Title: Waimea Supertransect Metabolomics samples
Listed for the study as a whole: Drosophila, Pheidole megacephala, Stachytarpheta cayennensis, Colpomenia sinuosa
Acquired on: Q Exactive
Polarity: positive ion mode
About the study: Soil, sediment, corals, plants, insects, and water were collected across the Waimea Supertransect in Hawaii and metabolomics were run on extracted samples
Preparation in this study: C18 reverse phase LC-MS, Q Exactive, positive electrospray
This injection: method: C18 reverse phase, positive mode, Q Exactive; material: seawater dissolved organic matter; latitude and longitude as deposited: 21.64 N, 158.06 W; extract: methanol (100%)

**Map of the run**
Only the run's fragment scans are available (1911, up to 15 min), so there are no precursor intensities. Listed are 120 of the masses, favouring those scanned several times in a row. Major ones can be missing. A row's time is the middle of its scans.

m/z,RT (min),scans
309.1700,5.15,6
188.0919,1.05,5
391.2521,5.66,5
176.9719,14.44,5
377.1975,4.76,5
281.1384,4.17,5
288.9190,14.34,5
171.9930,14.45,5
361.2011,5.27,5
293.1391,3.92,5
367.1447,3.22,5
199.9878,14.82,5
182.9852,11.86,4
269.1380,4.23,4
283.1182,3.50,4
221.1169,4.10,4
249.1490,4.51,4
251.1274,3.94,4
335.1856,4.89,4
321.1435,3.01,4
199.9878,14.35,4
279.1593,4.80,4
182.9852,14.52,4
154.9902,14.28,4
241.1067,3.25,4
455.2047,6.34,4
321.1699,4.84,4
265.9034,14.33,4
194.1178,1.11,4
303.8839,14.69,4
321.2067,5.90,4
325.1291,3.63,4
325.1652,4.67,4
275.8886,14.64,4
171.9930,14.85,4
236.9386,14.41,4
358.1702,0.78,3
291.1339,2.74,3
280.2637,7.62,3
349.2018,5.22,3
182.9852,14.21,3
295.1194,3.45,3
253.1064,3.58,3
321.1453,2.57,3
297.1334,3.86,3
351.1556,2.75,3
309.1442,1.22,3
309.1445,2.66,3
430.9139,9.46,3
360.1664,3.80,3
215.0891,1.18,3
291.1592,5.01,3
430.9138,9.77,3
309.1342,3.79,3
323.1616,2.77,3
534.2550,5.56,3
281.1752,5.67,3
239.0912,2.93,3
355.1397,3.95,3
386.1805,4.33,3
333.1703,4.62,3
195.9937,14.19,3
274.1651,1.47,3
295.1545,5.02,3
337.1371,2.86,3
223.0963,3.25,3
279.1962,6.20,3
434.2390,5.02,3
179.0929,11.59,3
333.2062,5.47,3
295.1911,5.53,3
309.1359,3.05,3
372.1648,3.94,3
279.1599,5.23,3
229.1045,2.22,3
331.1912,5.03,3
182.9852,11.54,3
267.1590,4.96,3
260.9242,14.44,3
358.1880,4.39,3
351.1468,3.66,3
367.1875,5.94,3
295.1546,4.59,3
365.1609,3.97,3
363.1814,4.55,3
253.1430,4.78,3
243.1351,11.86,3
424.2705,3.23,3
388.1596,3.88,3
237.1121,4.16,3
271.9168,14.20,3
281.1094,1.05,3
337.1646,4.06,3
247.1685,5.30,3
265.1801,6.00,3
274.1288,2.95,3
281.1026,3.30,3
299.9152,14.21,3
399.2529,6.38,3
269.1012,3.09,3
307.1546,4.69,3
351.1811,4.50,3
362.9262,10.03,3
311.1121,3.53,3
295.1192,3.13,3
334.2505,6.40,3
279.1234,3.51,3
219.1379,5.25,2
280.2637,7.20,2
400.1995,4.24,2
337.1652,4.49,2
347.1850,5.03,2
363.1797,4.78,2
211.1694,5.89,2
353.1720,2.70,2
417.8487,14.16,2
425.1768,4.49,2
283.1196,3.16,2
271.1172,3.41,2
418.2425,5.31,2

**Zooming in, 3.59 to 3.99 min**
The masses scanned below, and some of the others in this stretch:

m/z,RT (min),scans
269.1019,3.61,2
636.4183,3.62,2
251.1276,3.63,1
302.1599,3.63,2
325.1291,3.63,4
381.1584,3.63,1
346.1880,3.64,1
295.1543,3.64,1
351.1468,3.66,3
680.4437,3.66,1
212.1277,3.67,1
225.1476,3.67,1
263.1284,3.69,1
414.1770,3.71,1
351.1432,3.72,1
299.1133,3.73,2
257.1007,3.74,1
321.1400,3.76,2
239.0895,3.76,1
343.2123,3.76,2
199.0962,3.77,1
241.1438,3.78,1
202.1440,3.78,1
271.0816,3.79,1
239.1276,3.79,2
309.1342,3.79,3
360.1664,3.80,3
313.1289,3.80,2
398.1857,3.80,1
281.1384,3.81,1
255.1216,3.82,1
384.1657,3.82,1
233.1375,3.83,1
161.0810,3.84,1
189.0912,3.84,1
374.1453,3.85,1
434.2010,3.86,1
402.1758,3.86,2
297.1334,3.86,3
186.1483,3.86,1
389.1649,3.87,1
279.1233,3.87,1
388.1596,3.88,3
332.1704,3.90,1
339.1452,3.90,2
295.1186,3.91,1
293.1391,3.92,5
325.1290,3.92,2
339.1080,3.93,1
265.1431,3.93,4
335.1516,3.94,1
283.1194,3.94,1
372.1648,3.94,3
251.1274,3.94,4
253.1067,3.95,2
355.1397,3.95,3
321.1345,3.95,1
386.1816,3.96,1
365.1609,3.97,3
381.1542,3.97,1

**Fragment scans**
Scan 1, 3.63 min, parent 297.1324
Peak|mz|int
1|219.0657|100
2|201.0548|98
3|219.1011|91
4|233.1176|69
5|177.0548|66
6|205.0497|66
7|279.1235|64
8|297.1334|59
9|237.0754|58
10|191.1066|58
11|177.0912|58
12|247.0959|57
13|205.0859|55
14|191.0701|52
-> Ion C15H21O6+, likely [M+H]+ of C15H20O6; structure open.
Annotated peaks: 297.1334 = C15H21O6+ precursor | 279.1235 = C15H19O5+ (H2O lost) | 233.1176 = C14H17O3+ (CH2O2 + H2O lost) | 219.0657 = C12H11O4+ | 205.0859 = C12H13O3+ (C3H8O3 lost) | 201.0548 = C12H9O3+ | 191.1066 = C12H15O2+ (C3H6O4 lost) | 191.0701 = C11H11O3+ (C4H10O3 lost) | 177.0912 = C11H13O2+ (C4H8O4 lost) | 177.0548 = C10H9O3+ (C5H12O3 lost)

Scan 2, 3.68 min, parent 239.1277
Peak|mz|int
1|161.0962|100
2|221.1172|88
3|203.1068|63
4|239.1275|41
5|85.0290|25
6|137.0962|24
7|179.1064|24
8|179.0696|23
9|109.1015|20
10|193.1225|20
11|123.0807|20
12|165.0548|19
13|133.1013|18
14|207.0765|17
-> Ion C13H19O4+, likely [M+H]+ of C13H18O4; structure open.
Annotated peaks: 239.1275 = C13H19O4+ precursor | 221.1172 = C13H17O3+ (H2O lost) | 203.1068 = C13H15O2+ (2 H2O lost) | 193.1225 = C12H17O2+ (CH2O2 lost) | 179.1064 = C11H15O2+ (C2H4O2 lost) | 165.0548 = C9H9O3+ (C4H10O lost) | 161.0962 = C11H13O+ (C2H6O3 lost) | 137.0962 = C9H13O+ (C4H6O3 lost) | 133.1013 = C10H13+ (C3H6O4 lost) | 123.0807 = C8H11O+ (C5H8O3 lost) | 109.1015 = C8H13+ (C5H6O4 lost) | 85.0290 = C4H5O2+ (C9H14O2 lost)

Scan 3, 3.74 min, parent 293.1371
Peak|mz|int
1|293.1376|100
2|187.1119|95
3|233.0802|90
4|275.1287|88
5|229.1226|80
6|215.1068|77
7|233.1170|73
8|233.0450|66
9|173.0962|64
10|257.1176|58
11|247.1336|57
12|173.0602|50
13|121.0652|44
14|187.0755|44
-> Precursor loses H2O to 275.1287, 2 H2O to 257.1176, C2H4O2 to 233.1170, CH2O2 + H2O to 229.1226. Fragments with one fitting formula: 121.0652 C8H9O+.

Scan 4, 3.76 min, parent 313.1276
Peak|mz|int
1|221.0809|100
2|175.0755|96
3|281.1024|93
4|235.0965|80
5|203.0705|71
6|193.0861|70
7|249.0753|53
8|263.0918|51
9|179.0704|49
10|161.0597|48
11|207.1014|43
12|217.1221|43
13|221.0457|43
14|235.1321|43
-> Ion C15H21O7+, likely [M+H]+ of C15H20O7; structure open.
Annotated peaks: 281.1024 = C14H17O6+ (CH4O lost) | 263.0918 = C14H15O5+ | 235.0965 = C13H15O4+ (C2H6O3 lost) | 221.0809 = C12H13O4+ (C3H8O3 lost) | 217.1221 = C14H17O2+ (CH4O5 lost) | 203.0705 = C12H11O3+ | 193.0861 = C11H13O3+ (C4H8O4 lost) | 179.0704 = C10H11O3+ (C5H10O4 lost) | 175.0755 = C11H11O2+ (C4H10O5 lost) | 161.0597 = C10H9O2+ (C5H12O5 lost)

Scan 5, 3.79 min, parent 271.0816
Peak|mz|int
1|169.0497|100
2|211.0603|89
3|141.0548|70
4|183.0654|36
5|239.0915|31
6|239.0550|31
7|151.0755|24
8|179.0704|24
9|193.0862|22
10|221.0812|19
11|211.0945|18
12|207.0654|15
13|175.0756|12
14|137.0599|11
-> The ion is C12H15O7+.
Annotated peaks: 239.0550 = C11H11O6+ (CH4O lost) | 211.0603 = C10H11O5+ (C2H4O2 lost) | 207.0654 = C11H11O4+ (CH2O2 + H2O lost) | 193.0862 = C11H13O3+ (CH2O4 lost) | 183.0654 = C9H11O4+ (C3H4O3 lost) | 179.0704 = C10H11O3+ (C2H4O4 lost) | 175.0756 = C11H11O2+ (CH4O5 lost) | 169.0497 = C8H9O4+ (C4H6O3 lost) | 151.0755 = C9H11O2+ (C3H4O5 lost) | 141.0548 = C7H9O3+ (C5H6O4 lost) | 137.0599 = C8H9O2+ (C4H6O5 lost)

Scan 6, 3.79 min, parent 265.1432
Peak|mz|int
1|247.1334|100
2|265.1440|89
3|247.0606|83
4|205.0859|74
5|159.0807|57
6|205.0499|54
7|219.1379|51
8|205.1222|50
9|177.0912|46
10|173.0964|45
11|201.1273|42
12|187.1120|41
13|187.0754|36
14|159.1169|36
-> The ion is C15H21O4+.
Annotated peaks: 265.1440 = C15H21O4+ precursor | 247.1334 = C15H19O3+ (H2O lost) | 219.1379 = C14H19O2+ (CH2O2 lost) | 205.1222 = C13H17O2+ (C2H4O2 lost) | 205.0859 = C12H13O3+ (C3H8O lost) | 201.1273 = C14H17O+ (CH2O2 + H2O lost) | 187.1120 = C13H15O+ (C2H6O3 lost) | 187.0754 = C12H11O2+ | 177.0912 = C11H13O2+ (C4H8O2 lost) | 173.0964 = C12H13O+ (C3H8O3 lost) | 159.1169 = C12H15+ (C3H6O4 lost) | 159.0807 = C11H11O+ (C4H10O3 lost)

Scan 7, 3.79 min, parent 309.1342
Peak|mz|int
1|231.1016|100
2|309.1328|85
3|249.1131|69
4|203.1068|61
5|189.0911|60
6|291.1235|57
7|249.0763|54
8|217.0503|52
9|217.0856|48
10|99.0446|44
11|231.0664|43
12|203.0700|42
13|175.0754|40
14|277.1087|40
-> The ion is C16H21O6+.
Annotated peaks: 309.1328 = C16H21O6+ precursor | 291.1235 = C16H19O5+ (H2O lost) | 277.1087 = C15H17O5+ (CH4O lost) | 249.1131 = C14H17O4+ (C2H4O2 lost) | 249.0763 = C13H13O5+ (C3H8O lost) | 231.1016 = C14H15O3+ (C2H6O3 lost) | 231.0664 = C13H11O4+ | 203.1068 = C13H15O2+ (C3H6O4 lost) | 189.0911 = C12H13O2+ (C4H8O4 lost) | 175.0754 = C11H11O2+ (C5H10O4 lost) | 99.0446 = C5H7O2+

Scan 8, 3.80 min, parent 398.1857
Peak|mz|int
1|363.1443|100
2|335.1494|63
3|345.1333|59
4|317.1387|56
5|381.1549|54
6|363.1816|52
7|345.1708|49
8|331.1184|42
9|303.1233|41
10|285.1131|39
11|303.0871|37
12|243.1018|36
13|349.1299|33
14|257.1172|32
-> Unknown.

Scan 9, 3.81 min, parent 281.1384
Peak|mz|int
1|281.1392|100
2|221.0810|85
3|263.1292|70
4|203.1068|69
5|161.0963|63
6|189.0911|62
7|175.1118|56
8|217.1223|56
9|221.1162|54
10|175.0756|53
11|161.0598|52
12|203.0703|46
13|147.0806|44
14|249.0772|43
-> The ion is C15H21O5+.
Annotated peaks: 281.1392 = C15H21O5+ precursor | 263.1292 = C15H19O4+ (H2O lost) | 221.0810 = C12H13O4+ (C3H8O lost) | 217.1223 = C14H17O2+ (CH2O2 + H2O lost) | 203.1068 = C13H15O2+ (C2H6O3 lost) | 203.0703 = C12H11O3+ | 189.0911 = C12H13O2+ (C3H8O3 lost) | 175.1118 = C12H15O+ (C3H6O4 lost) | 175.0756 = C11H11O2+ (C4H10O3 lost) | 161.0963 = C11H13O+ (C4H8O4 lost) | 161.0598 = C10H9O2+ (C5H12O3 lost) | 147.0806 = C10H11O+ (C5H10O4 lost)

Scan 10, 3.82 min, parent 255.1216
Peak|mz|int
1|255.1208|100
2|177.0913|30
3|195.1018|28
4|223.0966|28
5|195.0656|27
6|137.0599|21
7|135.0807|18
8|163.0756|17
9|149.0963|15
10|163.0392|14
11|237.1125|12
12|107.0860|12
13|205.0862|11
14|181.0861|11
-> Tentative formulas, best first: C13H19O5+ 0.74. If right, neutral C13H18O5, [M+H]+. If C13H19O5+: assigned ions: 237.1125 C13H17O4+, 223.0966 C12H15O4+, 205.0862 C12H13O3+, 195.1018 C11H15O3+, 195.0656 C10H11O4+, 181.0861 C10H13O3+, 177.0913 C11H13O2+, 163.0756 C10H11O2+, 149.0963 C10H13O+, 137.0599 C8H9O2+, 135.0807 C9H11O+, 107.0860 C8H11+. Precursor loses H2O to 237.1125, CH4O to 223.0966, C2H4O2 to 195.1018.

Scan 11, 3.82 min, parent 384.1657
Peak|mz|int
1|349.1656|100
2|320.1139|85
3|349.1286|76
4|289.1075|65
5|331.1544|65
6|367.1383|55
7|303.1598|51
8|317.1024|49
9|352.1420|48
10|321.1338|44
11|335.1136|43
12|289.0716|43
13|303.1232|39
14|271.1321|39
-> The ion is C18H26NO8+.
Annotated peaks: 352.1420 = C17H22NO7+ (CH4O lost) | 349.1286 = C18H21O7+ (H2O + NH3 lost) | 335.1136 = C17H19O7+ | 321.1338 = C17H21O6+ (CH5NO2 lost) | 320.1139 = C16H18NO6+ | 317.1024 = C17H17O6+ | 303.1232 = C17H19O5+ | 289.1075 = C16H17O5+ | 289.0716 = C15H13O6+

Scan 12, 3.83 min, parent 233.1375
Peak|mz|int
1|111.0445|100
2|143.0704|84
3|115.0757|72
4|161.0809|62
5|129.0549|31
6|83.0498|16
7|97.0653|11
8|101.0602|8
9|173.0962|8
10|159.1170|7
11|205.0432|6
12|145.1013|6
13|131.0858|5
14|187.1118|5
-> Ion C11H21O5+, likely [M+H]+ of C11H20O5; structure open.
Possible structures for C11H20O5 [M+H]+ (probability): 6-O-(4-hydroxybutyl) 1-O-methyl hexanedioate, COC(=O)CCCCC(=O)OCCCCO (0.15) | 7-(4-hydroxybutoxy)-7-oxoheptanoic acid, O=C(O)CCCCCC(=O)OCCCCO (0.09) | 7-(3-hydroxybutoxy)-7-oxoheptanoic acid, CC(O)CCOC(=O)CCCCCC(=O)O (0.04) | something else (0.72)
Annotated peaks: 161.0809 = C7H13O4+ (C4H8O lost) | 143.0704 = C7H11O3+ (C4H10O2 lost) | 131.0858 = C10H11+ | 129.0549 = C6H9O3+ (C5H12O2 lost) | 115.0757 = C6H11O2+ (C5H10O3 lost) | 111.0445 = C6H7O2+ | 101.0602 = C5H9O2+ (C6H12O3 lost) | 97.0653 = C6H9O+ (C5H12O4 lost) | 83.0498 = C5H7O+ (C6H14O4 lost)

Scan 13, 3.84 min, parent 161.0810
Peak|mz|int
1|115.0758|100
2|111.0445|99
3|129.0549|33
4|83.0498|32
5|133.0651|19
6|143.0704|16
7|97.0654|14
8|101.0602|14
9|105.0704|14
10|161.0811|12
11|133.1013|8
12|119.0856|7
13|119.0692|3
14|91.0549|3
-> The ion is C7H13O4+.
Annotated peaks: 161.0811 = C7H13O4+ precursor | 143.0704 = C7H11O3+ (H2O lost) | 129.0549 = C6H9O3+ (CH4O lost) | 115.0758 = C6H11O2+ (CH2O2 lost) | 111.0445 = C6H7O2+ | 101.0602 = C5H9O2+ (C2H4O2 lost) | 97.0654 = C6H9O+ (CH2O2 + H2O lost) | 83.0498 = C5H7O+ (C2H6O3 lost)

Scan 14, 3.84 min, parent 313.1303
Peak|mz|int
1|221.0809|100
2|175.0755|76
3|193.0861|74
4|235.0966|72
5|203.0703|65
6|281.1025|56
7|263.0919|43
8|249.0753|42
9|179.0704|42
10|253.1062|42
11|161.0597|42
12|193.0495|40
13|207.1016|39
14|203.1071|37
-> Ion C15H21O7+, likely [M+H]+ of C15H20O7; structure open.
Annotated peaks: 281.1025 = C14H17O6+ (CH4O lost) | 263.0919 = C14H15O5+ | 235.0966 = C13H15O4+ (C2H6O3 lost) | 221.0809 = C12H13O4+ (C3H8O3 lost) | 207.1016 = C12H15O3+ (C3H6O4 lost) | 203.1071 = C13H15O2+ (C2H6O5 lost) | 203.0703 = C12H11O3+ | 193.0861 = C11H13O3+ (C4H8O4 lost) | 193.0495 = C10H9O4+ (C5H12O3 lost) | 179.0704 = C10H11O3+ (C5H10O4 lost) | 175.0755 = C11H11O2+ (C4H10O5 lost) | 161.0597 = C10H9O2+ (C5H12O5 lost)

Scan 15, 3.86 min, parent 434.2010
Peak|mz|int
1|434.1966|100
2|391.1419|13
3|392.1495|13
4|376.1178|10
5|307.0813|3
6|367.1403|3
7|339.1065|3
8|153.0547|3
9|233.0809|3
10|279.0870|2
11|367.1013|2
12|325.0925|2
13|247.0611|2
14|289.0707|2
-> Unassigned.

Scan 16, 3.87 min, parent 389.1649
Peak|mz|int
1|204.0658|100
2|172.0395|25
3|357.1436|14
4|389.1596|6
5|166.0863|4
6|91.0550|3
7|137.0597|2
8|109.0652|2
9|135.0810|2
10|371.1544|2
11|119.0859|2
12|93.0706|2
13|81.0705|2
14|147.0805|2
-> Tentative formulas, best first: C19H25N4O3S+ 0.12.

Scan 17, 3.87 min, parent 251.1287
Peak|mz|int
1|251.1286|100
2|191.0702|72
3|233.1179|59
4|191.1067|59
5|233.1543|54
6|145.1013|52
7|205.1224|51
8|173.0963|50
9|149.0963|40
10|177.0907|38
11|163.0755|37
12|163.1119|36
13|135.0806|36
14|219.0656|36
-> The ion is C14H19O4+.
Annotated peaks: 251.1286 = C14H19O4+ precursor | 233.1179 = C14H17O3+ (H2O lost) | 205.1224 = C13H17O2+ (CH2O2 lost) | 191.1067 = C12H15O2+ (C2H4O2 lost) | 191.0702 = C11H11O3+ (C3H8O lost) | 177.0907 = C11H13O2+ (C3H6O2 lost) | 173.0963 = C12H13O+ (C2H6O3 lost) | 163.1119 = C11H15O+ (C3H4O3 lost) | 163.0755 = C10H11O2+ (C4H8O2 lost) | 149.0963 = C10H13O+ (C4H6O3 lost) | 145.1013 = C11H13+ (C3H6O4 lost) | 135.0806 = C9H11O+ (C5H8O3 lost)

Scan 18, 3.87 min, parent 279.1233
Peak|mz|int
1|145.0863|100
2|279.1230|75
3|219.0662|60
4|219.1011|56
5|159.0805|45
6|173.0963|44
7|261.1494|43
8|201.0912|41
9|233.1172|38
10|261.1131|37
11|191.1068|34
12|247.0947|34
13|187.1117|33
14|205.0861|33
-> This mass peaks at the same time as that of scan 1, and together they fit one molecule, C15H20O6, as [M+H]+ there and [M+H-H2O]+ here. So this ion is probably C15H19O5+.
Annotated peaks: 279.1230 = C15H19O5+ precursor | 261.1131 = C15H17O4+ (H2O lost) | 233.1172 = C14H17O3+ (CH2O2 lost) | 219.0662 = C12H11O4+ (C3H8O lost) | 205.0861 = C12H13O3+ (C3H6O2 lost) | 201.0912 = C13H13O2+ (C2H6O3 lost) | 191.1068 = C12H15O2+ (C3H4O3 lost) | 187.1117 = C13H15O+ (C2H4O4 lost) | 173.0963 = C12H13O+ (C3H6O4 lost) | 159.0805 = C11H11O+ (C4H8O4 lost) | 145.0863 = C7H13O3+ (C8H6O2 lost)

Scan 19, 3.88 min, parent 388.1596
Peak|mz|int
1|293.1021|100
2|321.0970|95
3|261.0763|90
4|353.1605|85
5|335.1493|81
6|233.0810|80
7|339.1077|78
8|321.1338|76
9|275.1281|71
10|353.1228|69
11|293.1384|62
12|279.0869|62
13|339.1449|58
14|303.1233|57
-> Ion C17H26NO9+, likely [M+NH4]+ of C17H22O9; structure open.
Annotated peaks: 353.1228 = C17H21O8+ (H2O + NH3 lost) | 339.1077 = C16H19O8+ | 321.0970 = C16H17O7+ | 293.1384 = C16H21O5+ (CH5NO4 lost) | 293.1021 = C15H17O6+ | 279.0869 = C14H15O6+ | 275.1281 = C16H19O4+ | 261.0763 = C14H13O5+

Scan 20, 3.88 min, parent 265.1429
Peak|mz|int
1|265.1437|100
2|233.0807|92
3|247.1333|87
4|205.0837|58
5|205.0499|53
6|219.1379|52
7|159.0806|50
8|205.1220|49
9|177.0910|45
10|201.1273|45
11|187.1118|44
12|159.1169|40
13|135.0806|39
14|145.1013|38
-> The ion is C15H21O4+.
Possible structures for C15H22O5 [M+H-H2O]+ (probability): artemisinin, CC1CCC2C(C)C(=O)OC3OC4(C)CCC1C32OO4 (0.16) | something else (0.84)
Annotated peaks: 265.1437 = C15H21O4+ precursor | 247.1333 = C15H19O3+ (H2O lost) | 219.1379 = C14H19O2+ (CH2O2 lost) | 201.1273 = C14H17O+ (CH2O2 + H2O lost) | 187.1118 = C13H15O+ (C2H6O3 lost) | 177.0910 = C11H13O2+ (C4H8O2 lost) | 159.1169 = C12H15+ (C3H6O4 lost) | 159.0806 = C11H11O+ (C4H10O3 lost) | 145.1013 = C11H13+ (C4H8O4 lost) | 135.0806 = C9H11O+ (C6H10O3 lost)

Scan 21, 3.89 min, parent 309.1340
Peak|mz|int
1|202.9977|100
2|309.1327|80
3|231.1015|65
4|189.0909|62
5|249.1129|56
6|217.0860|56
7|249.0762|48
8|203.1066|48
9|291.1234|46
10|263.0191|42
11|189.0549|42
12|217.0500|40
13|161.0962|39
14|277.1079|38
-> Ion C16H21O6+, likely [M+H]+ of C16H20O6; structure open.
Annotated peaks: 309.1327 = C16H21O6+ precursor | 291.1234 = C16H19O5+ (H2O lost) | 277.1079 = C15H17O5+ (CH4O lost) | 249.1129 = C14H17O4+ (C2H4O2 lost) | 249.0762 = C13H13O5+ (C3H8O lost) | 231.1015 = C14H15O3+ (C2H6O3 lost) | 217.0860 = C13H13O3+ (C3H8O3 lost) | 203.1066 = C13H15O2+ (C3H6O4 lost) | 189.0909 = C12H13O2+ (C4H8O4 lost) | 189.0549 = C11H9O3+ (C5H12O3 lost) | 161.0962 = C11H13O+ (C5H8O5 lost)

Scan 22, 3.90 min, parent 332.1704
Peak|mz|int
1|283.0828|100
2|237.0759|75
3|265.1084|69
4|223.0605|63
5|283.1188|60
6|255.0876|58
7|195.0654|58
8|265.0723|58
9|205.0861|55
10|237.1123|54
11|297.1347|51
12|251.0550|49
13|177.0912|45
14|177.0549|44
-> Ion C15H26NO7+, likely [M+NH4]+ of C15H22O7; structure open.
Annotated peaks: 297.1347 = C15H21O6+ (H2O + NH3 lost) | 283.1188 = C14H19O6+ | 265.1084 = C14H17O5+ | 255.0876 = C12H15O6+ | 237.1123 = C13H17O4+ | 237.0759 = C12H13O5+ | 205.0861 = C12H13O3+ | 177.0912 = C11H13O2+ | 177.0549 = C10H9O3+

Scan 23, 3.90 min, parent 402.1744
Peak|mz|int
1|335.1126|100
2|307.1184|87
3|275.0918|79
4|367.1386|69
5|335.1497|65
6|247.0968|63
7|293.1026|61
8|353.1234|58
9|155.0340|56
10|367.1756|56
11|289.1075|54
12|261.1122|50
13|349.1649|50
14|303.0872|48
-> Likely metal adduct ion.

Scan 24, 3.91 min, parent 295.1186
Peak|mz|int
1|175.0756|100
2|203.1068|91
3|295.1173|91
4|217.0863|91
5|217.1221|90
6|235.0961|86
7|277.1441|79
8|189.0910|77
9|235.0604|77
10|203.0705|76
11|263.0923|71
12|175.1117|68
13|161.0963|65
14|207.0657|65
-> Tentative composition C15H19O6+.
Possible structures for C15H18O6 [M+H]+ (probability): Merrilactone A, CC12OC3C4(C)C(=O)OCC4(C)C4(CC1O)OC(=O)CC324 (0.18) | something else (0.82)
Annotated peaks: 295.1173 = C15H19O6+ precursor | 263.0923 = C14H15O5+ (CH4O lost) | 235.0604 = C12H11O5+ (C3H8O lost) | 217.0863 = C13H13O3+ (C2H6O3 lost) | 207.0657 = C11H11O4+ (C4H8O2 lost) | 203.1068 = C13H15O2+ (C2H4O4 lost) | 203.0705 = C12H11O3+ (C3H8O3 lost) | 189.0910 = C12H13O2+ (C3H6O4 lost) | 175.1117 = C12H15O+ (C3H4O5 lost) | 175.0756 = C11H11O2+ (C4H8O4 lost) | 161.0963 = C11H13O+ (C4H6O5 lost)

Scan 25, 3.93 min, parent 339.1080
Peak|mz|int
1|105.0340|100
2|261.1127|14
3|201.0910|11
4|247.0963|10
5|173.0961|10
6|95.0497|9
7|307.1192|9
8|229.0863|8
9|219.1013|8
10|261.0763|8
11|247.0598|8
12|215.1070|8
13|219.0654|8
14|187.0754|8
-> Ion C16H19O8+, likely [M+H]+ of C16H18O8; structure open.
Annotated peaks: 261.1127 = C15H17O4+ (CH2O4 lost) | 261.0763 = C14H13O5+ (C2H6O3 lost) | 247.0963 = C14H15O4+ (C2H4O4 lost) | 229.0863 = C14H13O3+ (C2H6O5 lost) | 219.0654 = C12H11O4+ (C4H8O4 lost) | 215.1070 = C14H15O2+ (C2H4O6 lost) | 201.0910 = C13H13O2+ (C3H6O6 lost) | 187.0754 = C12H11O2+ (C4H8O6 lost) | 173.0961 = C12H13O+ (C4H6O7 lost) | 105.0340 = C7H5O+ | 95.0497 = C6H7O+

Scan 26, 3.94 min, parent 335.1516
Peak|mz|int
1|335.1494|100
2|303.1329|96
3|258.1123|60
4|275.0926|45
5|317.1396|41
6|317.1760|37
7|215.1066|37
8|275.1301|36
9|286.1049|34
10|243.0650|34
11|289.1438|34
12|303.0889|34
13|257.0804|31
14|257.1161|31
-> Tentative composition C18H23O6+.
Annotated peaks: 335.1494 = C18H23O6+ precursor | 317.1396 = C18H21O5+ (H2O lost) | 289.1438 = C17H21O4+ (CH2O2 lost) | 275.1301 = C16H19O4+ (C2H4O2 lost) | 275.0926 = C15H15O5+ (C3H8O lost) | 215.1066 = C14H15O2+ (C4H8O4 lost)

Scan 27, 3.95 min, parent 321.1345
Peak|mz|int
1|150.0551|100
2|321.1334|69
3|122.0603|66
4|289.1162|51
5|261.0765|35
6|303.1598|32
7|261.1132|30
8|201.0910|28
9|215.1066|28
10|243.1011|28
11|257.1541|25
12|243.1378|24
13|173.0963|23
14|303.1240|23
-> Likely metal adduct ion.

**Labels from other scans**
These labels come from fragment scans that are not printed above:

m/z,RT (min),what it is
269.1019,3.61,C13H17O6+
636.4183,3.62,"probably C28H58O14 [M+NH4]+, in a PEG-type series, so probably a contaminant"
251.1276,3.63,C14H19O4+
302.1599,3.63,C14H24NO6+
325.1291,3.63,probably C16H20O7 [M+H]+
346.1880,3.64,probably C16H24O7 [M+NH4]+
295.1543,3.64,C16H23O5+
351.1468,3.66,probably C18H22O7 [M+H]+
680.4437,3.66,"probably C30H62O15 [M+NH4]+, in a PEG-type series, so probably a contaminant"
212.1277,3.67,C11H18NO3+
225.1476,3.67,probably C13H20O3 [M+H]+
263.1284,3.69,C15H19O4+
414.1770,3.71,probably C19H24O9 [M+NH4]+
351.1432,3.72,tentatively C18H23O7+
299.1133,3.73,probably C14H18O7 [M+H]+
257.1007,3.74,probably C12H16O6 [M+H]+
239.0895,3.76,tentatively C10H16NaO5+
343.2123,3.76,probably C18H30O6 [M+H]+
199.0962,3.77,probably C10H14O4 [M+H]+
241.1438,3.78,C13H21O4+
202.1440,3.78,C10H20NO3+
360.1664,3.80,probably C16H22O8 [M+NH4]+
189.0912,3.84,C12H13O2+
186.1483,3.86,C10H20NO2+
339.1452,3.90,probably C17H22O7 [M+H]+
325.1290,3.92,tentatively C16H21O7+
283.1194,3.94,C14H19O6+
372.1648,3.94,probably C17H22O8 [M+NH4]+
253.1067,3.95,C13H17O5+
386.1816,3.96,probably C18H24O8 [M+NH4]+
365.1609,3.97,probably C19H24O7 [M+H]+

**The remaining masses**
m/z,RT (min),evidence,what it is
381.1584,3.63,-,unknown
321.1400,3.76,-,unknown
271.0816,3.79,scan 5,C12H15O7+
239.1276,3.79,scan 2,probably C13H18O4 [M+H]+
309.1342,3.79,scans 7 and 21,probably C16H20O6 [M+H]+
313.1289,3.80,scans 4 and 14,probably C15H20O7 [M+H]+
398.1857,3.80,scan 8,unknown
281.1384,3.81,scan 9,C15H21O5+
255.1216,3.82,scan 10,unknown
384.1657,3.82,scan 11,C18H26NO8+
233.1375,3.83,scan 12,probably C11H20O5 [M+H]+
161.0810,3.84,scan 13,C7H13O4+
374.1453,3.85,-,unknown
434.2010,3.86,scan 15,unknown
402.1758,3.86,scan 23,probably a metal adduct ion
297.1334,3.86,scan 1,probably C15H20O6 [M+H]+
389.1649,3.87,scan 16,unknown
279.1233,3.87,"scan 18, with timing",probably [M+H-H2O]+ of the molecule that gives 297.1334 (C15H20O6)
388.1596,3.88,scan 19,probably C17H22O9 [M+NH4]+
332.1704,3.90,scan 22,probably C15H22O7 [M+NH4]+
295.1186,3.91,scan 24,tentatively C15H19O6+
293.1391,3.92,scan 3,unknown
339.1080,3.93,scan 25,probably C16H18O8 [M+H]+
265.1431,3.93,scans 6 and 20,C15H21O4+
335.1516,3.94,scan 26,tentatively C18H23O6+
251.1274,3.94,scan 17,C14H19O4+
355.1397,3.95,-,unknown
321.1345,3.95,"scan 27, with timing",probably [M+H-H2O]+ of the molecule that gives 339.1452 (C17H22O7)
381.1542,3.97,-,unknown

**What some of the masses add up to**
- At 3.86 min, 2 masses probably come from one molecule, C15H20O6: 297.1334 [M+H]+ and 279.1233 [M+H-H2O]+.
- At 3.90 min, 2 masses probably come from one molecule, C17H22O7: 339.1452 [M+H]+ and 321.1345 [M+H-H2O]+.